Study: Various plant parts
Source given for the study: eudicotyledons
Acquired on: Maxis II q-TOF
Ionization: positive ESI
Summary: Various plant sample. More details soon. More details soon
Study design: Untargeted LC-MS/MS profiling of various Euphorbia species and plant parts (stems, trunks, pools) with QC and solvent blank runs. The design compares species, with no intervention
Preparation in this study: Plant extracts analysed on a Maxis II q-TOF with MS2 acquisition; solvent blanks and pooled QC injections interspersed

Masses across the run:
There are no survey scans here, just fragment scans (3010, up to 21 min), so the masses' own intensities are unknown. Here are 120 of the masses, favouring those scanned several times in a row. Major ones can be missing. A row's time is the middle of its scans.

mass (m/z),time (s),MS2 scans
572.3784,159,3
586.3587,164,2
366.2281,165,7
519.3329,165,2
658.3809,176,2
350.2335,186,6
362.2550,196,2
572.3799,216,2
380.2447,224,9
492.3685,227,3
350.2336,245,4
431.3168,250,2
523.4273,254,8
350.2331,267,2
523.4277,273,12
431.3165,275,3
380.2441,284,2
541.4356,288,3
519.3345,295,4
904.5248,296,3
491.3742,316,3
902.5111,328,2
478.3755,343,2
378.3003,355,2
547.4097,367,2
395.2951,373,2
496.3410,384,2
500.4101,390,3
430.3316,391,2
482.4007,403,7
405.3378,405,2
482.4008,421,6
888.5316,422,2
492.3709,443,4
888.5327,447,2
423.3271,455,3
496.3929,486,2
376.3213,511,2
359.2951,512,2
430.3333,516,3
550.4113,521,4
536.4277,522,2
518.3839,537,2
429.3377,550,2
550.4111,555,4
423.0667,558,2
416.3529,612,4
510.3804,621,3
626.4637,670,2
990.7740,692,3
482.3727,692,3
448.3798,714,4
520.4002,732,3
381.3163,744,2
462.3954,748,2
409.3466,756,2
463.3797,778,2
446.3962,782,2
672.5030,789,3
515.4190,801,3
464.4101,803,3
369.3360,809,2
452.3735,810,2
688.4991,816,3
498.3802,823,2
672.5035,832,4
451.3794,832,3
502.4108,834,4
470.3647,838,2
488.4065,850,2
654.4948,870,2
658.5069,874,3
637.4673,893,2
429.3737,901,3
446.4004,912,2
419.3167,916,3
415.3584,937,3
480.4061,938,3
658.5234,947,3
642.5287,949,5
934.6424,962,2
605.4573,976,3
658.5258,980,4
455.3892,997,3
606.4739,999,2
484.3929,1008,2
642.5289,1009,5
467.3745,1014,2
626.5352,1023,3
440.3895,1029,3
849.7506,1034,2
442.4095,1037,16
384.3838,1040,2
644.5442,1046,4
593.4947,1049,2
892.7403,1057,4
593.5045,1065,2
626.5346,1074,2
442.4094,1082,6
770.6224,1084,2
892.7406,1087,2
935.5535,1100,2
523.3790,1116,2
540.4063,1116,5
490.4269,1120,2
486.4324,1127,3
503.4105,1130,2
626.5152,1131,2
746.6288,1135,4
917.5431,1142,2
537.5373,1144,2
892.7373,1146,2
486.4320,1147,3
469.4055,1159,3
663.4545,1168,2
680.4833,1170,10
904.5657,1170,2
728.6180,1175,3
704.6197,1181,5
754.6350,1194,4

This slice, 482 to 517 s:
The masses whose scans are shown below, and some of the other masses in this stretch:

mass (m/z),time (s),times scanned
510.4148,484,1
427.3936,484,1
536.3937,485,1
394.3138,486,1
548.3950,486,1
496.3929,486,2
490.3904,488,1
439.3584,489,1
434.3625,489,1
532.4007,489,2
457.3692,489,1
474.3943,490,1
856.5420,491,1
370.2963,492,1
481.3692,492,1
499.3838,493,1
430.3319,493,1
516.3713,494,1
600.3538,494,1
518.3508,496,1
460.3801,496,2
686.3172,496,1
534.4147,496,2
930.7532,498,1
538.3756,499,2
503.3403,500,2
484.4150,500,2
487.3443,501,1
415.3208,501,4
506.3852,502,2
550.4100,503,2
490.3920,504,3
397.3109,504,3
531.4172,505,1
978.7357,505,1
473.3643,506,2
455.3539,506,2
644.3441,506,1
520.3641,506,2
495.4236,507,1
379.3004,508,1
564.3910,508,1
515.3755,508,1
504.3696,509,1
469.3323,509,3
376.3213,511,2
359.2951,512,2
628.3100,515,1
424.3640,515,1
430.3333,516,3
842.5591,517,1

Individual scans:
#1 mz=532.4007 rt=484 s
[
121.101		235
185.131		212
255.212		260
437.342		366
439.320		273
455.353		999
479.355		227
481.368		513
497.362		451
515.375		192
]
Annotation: C32H54NO5+; most likely C32H50O5 as [M+NH4]+. No structure assigned. (p = 0.86).
Peak formulas, by exact mass: 515.375: C32H51O5+; 497.362: C32H49O4+; 455.353: C30H47O3+; 439.320: C29H43O3+; 437.342: C30H45O2+

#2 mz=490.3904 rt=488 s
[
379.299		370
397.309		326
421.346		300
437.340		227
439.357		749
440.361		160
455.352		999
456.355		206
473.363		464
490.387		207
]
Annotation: Tentative composition C30H52NO4+. (p = 0.75).
Peak formulas, by exact mass: 490.387: precursor; 473.363: C30H49O4+; 455.352: C30H47O3+; 437.340: C30H45O2+; 397.309: C27H41O2+; 379.299: C27H39O+

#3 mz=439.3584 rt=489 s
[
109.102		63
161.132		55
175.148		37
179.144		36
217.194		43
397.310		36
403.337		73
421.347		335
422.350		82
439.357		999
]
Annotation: The ion is C30H47O2+. (p = 1.00). Likely class: Prenol lipids.
Peak formulas, by exact mass: 439.357: precursor; 421.347: C30H45O+; 403.337: C30H43+; 397.310: C27H41O2+; 217.194: C16H25+; 179.144: C12H19O+; 109.102: C8H13+

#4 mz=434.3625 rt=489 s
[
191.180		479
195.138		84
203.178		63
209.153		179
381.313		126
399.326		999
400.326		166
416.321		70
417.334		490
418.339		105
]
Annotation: C27H48NO3+; most likely C27H44O3 as [M+NH4]+. No structure assigned. (p = 0.99).
Peak formulas, by exact mass: 399.326: C27H43O2+; 209.153: C13H21O2+; 203.178: C15H23+; 195.138: C12H19O2+; 191.180: C14H23+

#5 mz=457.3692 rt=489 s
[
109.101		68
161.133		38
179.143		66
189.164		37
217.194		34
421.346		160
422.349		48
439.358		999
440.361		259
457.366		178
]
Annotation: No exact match. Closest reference: 12-Ketolithocholic acid, CC(CCC(=O)O)C1CCC2C3CCC4CC(O)CCC4(C)C3CC(=O)C12C ([M+H-H2O]+ 373.2737), shifted by +84.0939 (+C6H12). 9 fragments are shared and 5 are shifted. That gives C30H49O3+. The formula is firmer than the structure.
Peak formulas, by exact mass: 457.366: precursor; 439.358: C30H47O2+; 421.346: C30H45O+; 189.164: C14H21+; 109.101: C8H13+

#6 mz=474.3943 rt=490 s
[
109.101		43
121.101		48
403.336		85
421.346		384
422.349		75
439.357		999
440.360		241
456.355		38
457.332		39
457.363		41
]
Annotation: C30H52NO3+; most likely C30H48O3 as [M+NH4]+. No structure assigned. (p = 0.97).
Peak formulas, by exact mass: 439.357: C30H47O2+; 421.346: C30H45O+; 403.336: C30H43+; 109.101: C8H13+

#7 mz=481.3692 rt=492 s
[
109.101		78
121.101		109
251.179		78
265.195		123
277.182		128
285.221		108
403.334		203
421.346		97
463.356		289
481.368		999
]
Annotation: The ion is C32H49O3+. (p = 0.97).
Peak formulas, by exact mass: 481.368: precursor; 463.356: C32H47O2+; 421.346: C30H45O+; 403.334: C30H43+; 285.221: C20H29O+; 265.195: C20H25+; 251.179: C19H23+; 109.101: C8H13+

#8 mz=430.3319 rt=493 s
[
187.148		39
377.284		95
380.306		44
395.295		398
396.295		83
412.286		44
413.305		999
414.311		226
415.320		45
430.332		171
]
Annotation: C27H44NO3+; most likely C27H40O3 as [M+NH4]+. No structure assigned. (p = 0.93).
Peak formulas, by exact mass: 430.332: precursor; 413.305: C27H41O3+; 395.295: C27H39O2+; 377.284: C27H37O+

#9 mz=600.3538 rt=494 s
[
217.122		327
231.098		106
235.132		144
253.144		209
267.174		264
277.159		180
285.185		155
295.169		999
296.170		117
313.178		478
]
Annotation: C34H50NO8+; most likely C34H46O8 as [M+NH4]+. No structure assigned. (p = 0.74). Likely class: Prenol lipids.
Peak formulas, by exact mass: 313.178: C20H25O3+; 295.169: C20H23O2+; 285.185: C19H25O2+; 277.159: C20H21O+; 267.174: C19H23O+; 253.144: C14H21O4+; 235.132: C14H19O3+; 217.122: C14H17O2+

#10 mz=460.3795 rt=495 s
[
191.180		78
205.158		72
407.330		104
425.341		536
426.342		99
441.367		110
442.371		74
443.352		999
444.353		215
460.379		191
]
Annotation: Tentative composition C29H50NO3+. This ion alone may not settle the call. (p = 0.80).
Peak formulas, by exact mass: 460.379: precursor; 443.352: C29H47O3+; 425.341: C29H45O2+; 407.330: C29H43O+; 205.158: C14H21O+; 191.180: C14H23+

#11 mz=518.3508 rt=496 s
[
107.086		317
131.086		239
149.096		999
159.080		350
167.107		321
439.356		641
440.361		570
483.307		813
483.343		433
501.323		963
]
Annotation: Mass differences fit NH3 to 501.323. By mass alone: 149.096 C10H13O+, 131.086 C10H11+, 107.086 C8H11+. No formula scored well. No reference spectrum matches.

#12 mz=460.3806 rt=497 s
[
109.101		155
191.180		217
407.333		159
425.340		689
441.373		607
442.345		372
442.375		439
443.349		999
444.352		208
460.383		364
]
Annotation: Tentative composition C29H50NO3+. This ion alone may not settle the call.

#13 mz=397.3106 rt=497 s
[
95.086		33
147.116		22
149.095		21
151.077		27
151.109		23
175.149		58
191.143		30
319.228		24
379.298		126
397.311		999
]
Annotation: The ion is C27H41O2+.

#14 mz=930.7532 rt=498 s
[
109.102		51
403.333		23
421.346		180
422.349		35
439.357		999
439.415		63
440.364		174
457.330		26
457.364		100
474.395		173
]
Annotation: Tentative composition C60H100NO6+. This ion alone may not settle the call. (p = 0.80).
Peak formulas, by exact mass: 474.395: C30H52NO3+; 440.364: C30H48O2+•; 439.415: C28H55O3+; 439.357: C30H47O2+; 421.346: C30H45O+; 109.102: C8H13+

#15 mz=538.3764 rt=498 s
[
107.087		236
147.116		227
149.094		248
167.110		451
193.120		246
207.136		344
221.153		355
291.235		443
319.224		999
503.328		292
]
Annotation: No formula scored well. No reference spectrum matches.

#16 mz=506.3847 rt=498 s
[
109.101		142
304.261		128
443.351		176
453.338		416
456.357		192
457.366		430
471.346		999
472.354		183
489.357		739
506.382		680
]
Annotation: The ion is C30H52NO5+. (p = 0.99).
Peak formulas, by exact mass: 506.382: precursor; 489.357: C30H49O5+; 472.354: C30H48O4+•; 471.346: C30H47O4+; 453.338: C30H45O3+; 443.351: C29H47O3+; 109.101: C8H13+

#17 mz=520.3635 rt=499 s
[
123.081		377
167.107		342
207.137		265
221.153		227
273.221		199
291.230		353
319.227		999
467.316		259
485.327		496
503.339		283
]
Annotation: The ion is C30H50NO6+. (p = 0.99).
Peak formulas, by exact mass: 503.339: C30H47O6+; 485.327: C30H45O5+; 467.316: C30H43O4+; 319.227: C20H31O3+; 291.230: C19H31O2+; 273.221: C19H29O+; 221.153: C14H21O2+; 207.137: C13H19O2+; 167.107: C10H15O2+; 123.081: C8H11O+

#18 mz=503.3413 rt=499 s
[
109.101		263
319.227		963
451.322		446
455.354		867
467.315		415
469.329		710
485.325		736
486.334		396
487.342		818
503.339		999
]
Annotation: By mass alone: 109.101 C8H13+. No formula scored well. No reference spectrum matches.

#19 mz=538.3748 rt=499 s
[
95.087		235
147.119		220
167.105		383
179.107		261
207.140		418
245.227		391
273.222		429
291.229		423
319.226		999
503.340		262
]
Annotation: The ion is C30H52NO7+. This ion alone may not settle the call. (p = 0.92).
Peak formulas, by exact mass: 319.226: C20H31O3+; 273.222: C19H29O+; 245.227: C18H29+; 179.107: C11H15O2+

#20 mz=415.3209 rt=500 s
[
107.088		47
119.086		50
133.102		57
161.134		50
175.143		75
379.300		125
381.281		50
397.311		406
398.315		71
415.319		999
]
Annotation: C27H43O3+; most likely C27H42O3 as [M+H]+. No structure assigned. (p = 0.80).
Peak formulas, by exact mass: 415.319: precursor; 397.311: C27H41O2+; 381.281: C26H37O2+; 379.300: C27H39O+; 119.086: C9H11+

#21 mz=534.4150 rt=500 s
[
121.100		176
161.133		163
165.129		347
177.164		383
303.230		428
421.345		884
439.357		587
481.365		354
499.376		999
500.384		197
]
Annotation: C32H56NO5+; most likely C32H52O5 as [M+NH4]+. No structure assigned. (p = 0.88).
Peak formulas, by exact mass: 500.384: C32H52O4+•; 499.376: C32H51O4+; 481.365: C32H49O3+; 439.357: C30H47O2+; 421.345: C30H45O+; 177.164: C13H21+

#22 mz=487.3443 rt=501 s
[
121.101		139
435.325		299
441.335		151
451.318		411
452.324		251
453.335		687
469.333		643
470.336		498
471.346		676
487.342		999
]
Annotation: The ion is C30H47O5+.

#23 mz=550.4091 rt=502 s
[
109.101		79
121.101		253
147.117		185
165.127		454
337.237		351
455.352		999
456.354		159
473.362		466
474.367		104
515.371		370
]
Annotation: C32H56NO6+; most likely C32H52O6 as [M+NH4]+. No structure assigned. (p = 0.91).
Peak formulas, by exact mass: 515.371: C32H51O5+; 473.362: C30H49O4+; 455.352: C30H47O3+; 337.237: C20H33O4+; 165.127: C11H17O+; 109.101: C8H13+

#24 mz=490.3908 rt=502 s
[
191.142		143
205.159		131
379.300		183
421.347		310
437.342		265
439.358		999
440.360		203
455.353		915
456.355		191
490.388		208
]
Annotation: C30H52NO4+; most likely C30H48O4 as [M+NH4]+. No structure assigned. (p = 0.93).
Peak formulas, by exact mass: 490.388: precursor; 455.353: C30H47O3+; 437.342: C30H45O2+; 379.300: C27H39O+; 205.159: C14H21O+; 191.142: C13H19O+

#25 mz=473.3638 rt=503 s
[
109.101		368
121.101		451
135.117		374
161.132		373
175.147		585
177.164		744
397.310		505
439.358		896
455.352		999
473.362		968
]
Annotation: The ion is C30H49O4+. (p = 1.00). Likely class: Prenol lipids.
Peak formulas, by exact mass: 473.362: precursor; 455.352: C30H47O3+; 397.310: C27H41O2+; 177.164: C13H21+; 109.101: C8H13+

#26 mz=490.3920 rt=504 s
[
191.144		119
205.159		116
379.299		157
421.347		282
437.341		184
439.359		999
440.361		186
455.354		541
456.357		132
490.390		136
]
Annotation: C30H52NO4+; most likely C30H48O4 as [M+NH4]+. No structure assigned.

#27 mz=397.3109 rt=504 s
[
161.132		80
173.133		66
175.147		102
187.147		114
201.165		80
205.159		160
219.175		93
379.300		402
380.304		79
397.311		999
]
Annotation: The ion is C27H41O2+. (p = 1.00).
Peak formulas, by exact mass: 397.311: precursor; 379.300: C27H39O+; 219.175: C15H23O+; 205.159: C14H21O+; 201.165: C15H21+; 187.147: C14H19+; 173.133: C13H17+

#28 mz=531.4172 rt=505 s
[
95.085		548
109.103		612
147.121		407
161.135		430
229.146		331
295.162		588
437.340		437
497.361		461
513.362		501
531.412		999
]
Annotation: Tentative composition C32H55N2O4+. This ion alone may not settle the call. Much of the strong signal is not assigned to this ion.

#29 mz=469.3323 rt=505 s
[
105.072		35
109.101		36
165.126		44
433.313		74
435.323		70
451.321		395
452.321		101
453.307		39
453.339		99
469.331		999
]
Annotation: The ion is C30H45O4+. (p = 0.98).
Peak formulas, by exact mass: 469.331: precursor; 451.321: C30H43O3+; 109.101: C8H13+

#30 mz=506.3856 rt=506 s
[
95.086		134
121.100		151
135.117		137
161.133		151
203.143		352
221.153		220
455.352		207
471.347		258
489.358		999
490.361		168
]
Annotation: The ion is C30H52NO5+. (p = 0.99).
Peak formulas, by exact mass: 489.358: C30H49O5+; 471.347: C30H47O4+; 221.153: C14H21O2+; 203.143: C14H19O+; 95.086: C7H11+

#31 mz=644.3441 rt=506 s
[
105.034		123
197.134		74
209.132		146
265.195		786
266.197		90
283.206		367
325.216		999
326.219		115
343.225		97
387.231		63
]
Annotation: C35H50NO10+; most likely C35H46O10 as [M+NH4]+. No structure assigned. (p = 0.92).
Peak formulas, by exact mass: 387.231: C27H31O2+; 343.225: C22H31O3+; 325.216: C22H29O2+; 283.206: C20H27O+; 265.195: C20H25+; 209.132: C16H17+; 105.034: C7H5O+

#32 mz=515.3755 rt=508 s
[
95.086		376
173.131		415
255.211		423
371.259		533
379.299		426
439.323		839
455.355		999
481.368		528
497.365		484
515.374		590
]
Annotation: Mass differences fit H2O to 497.365, C2H4O2 to 455.355. By mass alone: 95.086 C7H11+. No formula scored well. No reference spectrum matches.

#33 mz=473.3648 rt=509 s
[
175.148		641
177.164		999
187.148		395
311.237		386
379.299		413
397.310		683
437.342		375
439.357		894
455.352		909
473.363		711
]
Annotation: The ion is C30H49O4+. (p = 1.00). Likely class: Prenol lipids.
Peak formulas, by exact mass: 473.363: precursor; 455.352: C30H47O3+; 437.342: C30H45O2+; 397.310: C27H41O2+; 379.299: C27H39O+; 311.237: C22H31O+; 187.148: C14H19+; 177.164: C13H21+

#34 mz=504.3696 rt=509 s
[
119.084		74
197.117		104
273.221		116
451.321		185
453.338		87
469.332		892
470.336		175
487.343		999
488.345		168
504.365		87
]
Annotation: The ion is C30H50NO5+. (p = 1.00).
Peak formulas, by exact mass: 504.365: precursor; 487.343: C30H47O5+; 469.332: C30H45O4+; 451.321: C30H43O3+; 273.221: C19H29O+; 197.117: C11H17O3+

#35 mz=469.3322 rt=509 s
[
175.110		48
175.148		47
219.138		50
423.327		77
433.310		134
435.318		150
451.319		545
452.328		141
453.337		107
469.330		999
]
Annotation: The ion is C30H45O4+. (p = 1.00).
Peak formulas, by exact mass: 469.330: precursor; 452.328: C30H44O3+•; 451.319: C30H43O3+; 433.310: C30H41O2+; 423.327: C29H43O2+; 219.138: C14H19O2+

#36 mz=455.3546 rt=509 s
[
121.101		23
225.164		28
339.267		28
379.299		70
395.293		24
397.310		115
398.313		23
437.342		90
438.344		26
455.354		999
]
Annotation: The ion is C30H47O3+. (p = 1.00).
Peak formulas, by exact mass: 455.354: precursor; 437.342: C30H45O2+; 397.310: C27H41O2+; 395.293: C27H39O2+; 379.299: C27H39O+; 339.267: C24H35O+; 225.164: C17H21+

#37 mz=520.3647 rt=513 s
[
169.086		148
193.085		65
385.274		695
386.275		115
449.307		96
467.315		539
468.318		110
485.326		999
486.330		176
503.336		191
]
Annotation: C30H50NO6+; most likely C30H46O6 as [M+NH4]+. No structure assigned. (p = 0.98).
Peak formulas, by exact mass: 503.336: C30H47O6+; 485.326: C30H45O5+; 467.315: C30H43O4+; 449.307: C30H41O3+; 385.274: C25H37O3+; 193.085: C11H13O3+; 169.086: C9H13O3+

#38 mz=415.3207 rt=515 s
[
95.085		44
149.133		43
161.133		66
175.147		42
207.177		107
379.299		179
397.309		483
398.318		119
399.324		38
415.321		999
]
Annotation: C27H43O3+; most likely C27H42O3 as [M+H]+. No structure assigned. (p = 0.81).
Peak formulas, by exact mass: 415.321: precursor; 398.318: C27H42O2+•; 397.309: C27H41O2+; 379.299: C27H39O+; 95.085: C7H11+

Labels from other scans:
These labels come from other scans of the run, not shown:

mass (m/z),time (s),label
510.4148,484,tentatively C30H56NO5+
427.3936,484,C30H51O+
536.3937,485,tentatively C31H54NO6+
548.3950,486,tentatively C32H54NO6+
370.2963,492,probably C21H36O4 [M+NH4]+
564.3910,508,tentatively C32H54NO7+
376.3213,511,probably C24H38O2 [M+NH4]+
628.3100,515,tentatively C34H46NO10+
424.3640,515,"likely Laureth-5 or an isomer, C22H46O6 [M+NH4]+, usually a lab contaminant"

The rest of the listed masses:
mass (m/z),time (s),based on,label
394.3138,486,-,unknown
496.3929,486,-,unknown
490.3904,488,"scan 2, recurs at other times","tentatively C30H52NO4+ (perhaps background, or a peak's tail)"
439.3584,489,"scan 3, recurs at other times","C30H47O2+ (perhaps background, or a peak's tail)"
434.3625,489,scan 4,probably C27H44O3 [M+NH4]+
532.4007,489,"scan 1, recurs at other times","probably C32H50O5 [M+NH4]+ (perhaps background, or a peak's tail)"
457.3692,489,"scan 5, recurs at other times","C30H49O3+ (perhaps background, or a peak's tail)"
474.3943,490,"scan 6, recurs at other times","probably C30H48O3 [M+NH4]+ (perhaps background, or a peak's tail)"
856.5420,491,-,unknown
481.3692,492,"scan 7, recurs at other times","C32H49O3+ (perhaps background, or a peak's tail)"
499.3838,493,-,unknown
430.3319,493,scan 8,probably C27H40O3 [M+NH4]+
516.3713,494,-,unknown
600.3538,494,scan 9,probably C34H46O8 [M+NH4]+
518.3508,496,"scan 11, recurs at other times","unknown (perhaps background, or a peak's tail)"
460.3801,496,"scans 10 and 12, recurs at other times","tentatively C29H50NO3+ (perhaps background, or a peak's tail)"
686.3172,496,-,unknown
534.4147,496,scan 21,probably C32H52O5 [M+NH4]+
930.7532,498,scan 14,tentatively C60H100NO6+
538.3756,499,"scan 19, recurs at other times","probably C30H52NO7+ (perhaps background, or a peak's tail)"
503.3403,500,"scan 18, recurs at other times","unknown (perhaps background, or a peak's tail)"
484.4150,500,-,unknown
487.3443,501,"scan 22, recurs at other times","probably C30H47O5+ (perhaps background, or a peak's tail)"
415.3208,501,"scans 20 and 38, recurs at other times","probably C27H42O3 [M+H]+ (perhaps background, or a peak's tail)"
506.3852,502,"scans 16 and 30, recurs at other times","C30H52NO5+ (perhaps background, or a peak's tail)"
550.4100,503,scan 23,probably C32H52O6 [M+NH4]+
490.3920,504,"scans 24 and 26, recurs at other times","probably C30H48O4 [M+NH4]+ (perhaps background, or a peak's tail)"
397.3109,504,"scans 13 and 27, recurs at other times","probably C27H41O2+ (perhaps background, or a peak's tail)"
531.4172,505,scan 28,tentatively C32H55N2O4+ (the spectrum may be mixed)
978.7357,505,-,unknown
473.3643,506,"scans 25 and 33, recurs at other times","C30H49O4+ (perhaps background, or a peak's tail)"
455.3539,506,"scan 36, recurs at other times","C30H47O3+ (perhaps background, or a peak's tail)"
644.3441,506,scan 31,probably C35H46O10 [M+NH4]+
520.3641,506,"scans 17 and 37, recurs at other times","probably C30H46O6 [M+NH4]+ (perhaps background, or a peak's tail)"
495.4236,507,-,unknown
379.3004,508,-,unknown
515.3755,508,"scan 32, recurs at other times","unknown (perhaps background, or a peak's tail)"
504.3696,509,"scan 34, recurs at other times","C30H50NO5+ (perhaps background, or a peak's tail)"
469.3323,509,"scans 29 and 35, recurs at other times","C30H45O4+ (perhaps background, or a peak's tail)"
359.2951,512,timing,probably [M+H]+ of the molecule that gives 376.3213 (C24H38O2)
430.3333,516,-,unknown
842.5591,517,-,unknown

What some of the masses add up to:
- At 511 s, 2 masses probably come from one molecule, C24H38O2: 376.3213 [M+NH4]+ and 359.2951 [M+H]+.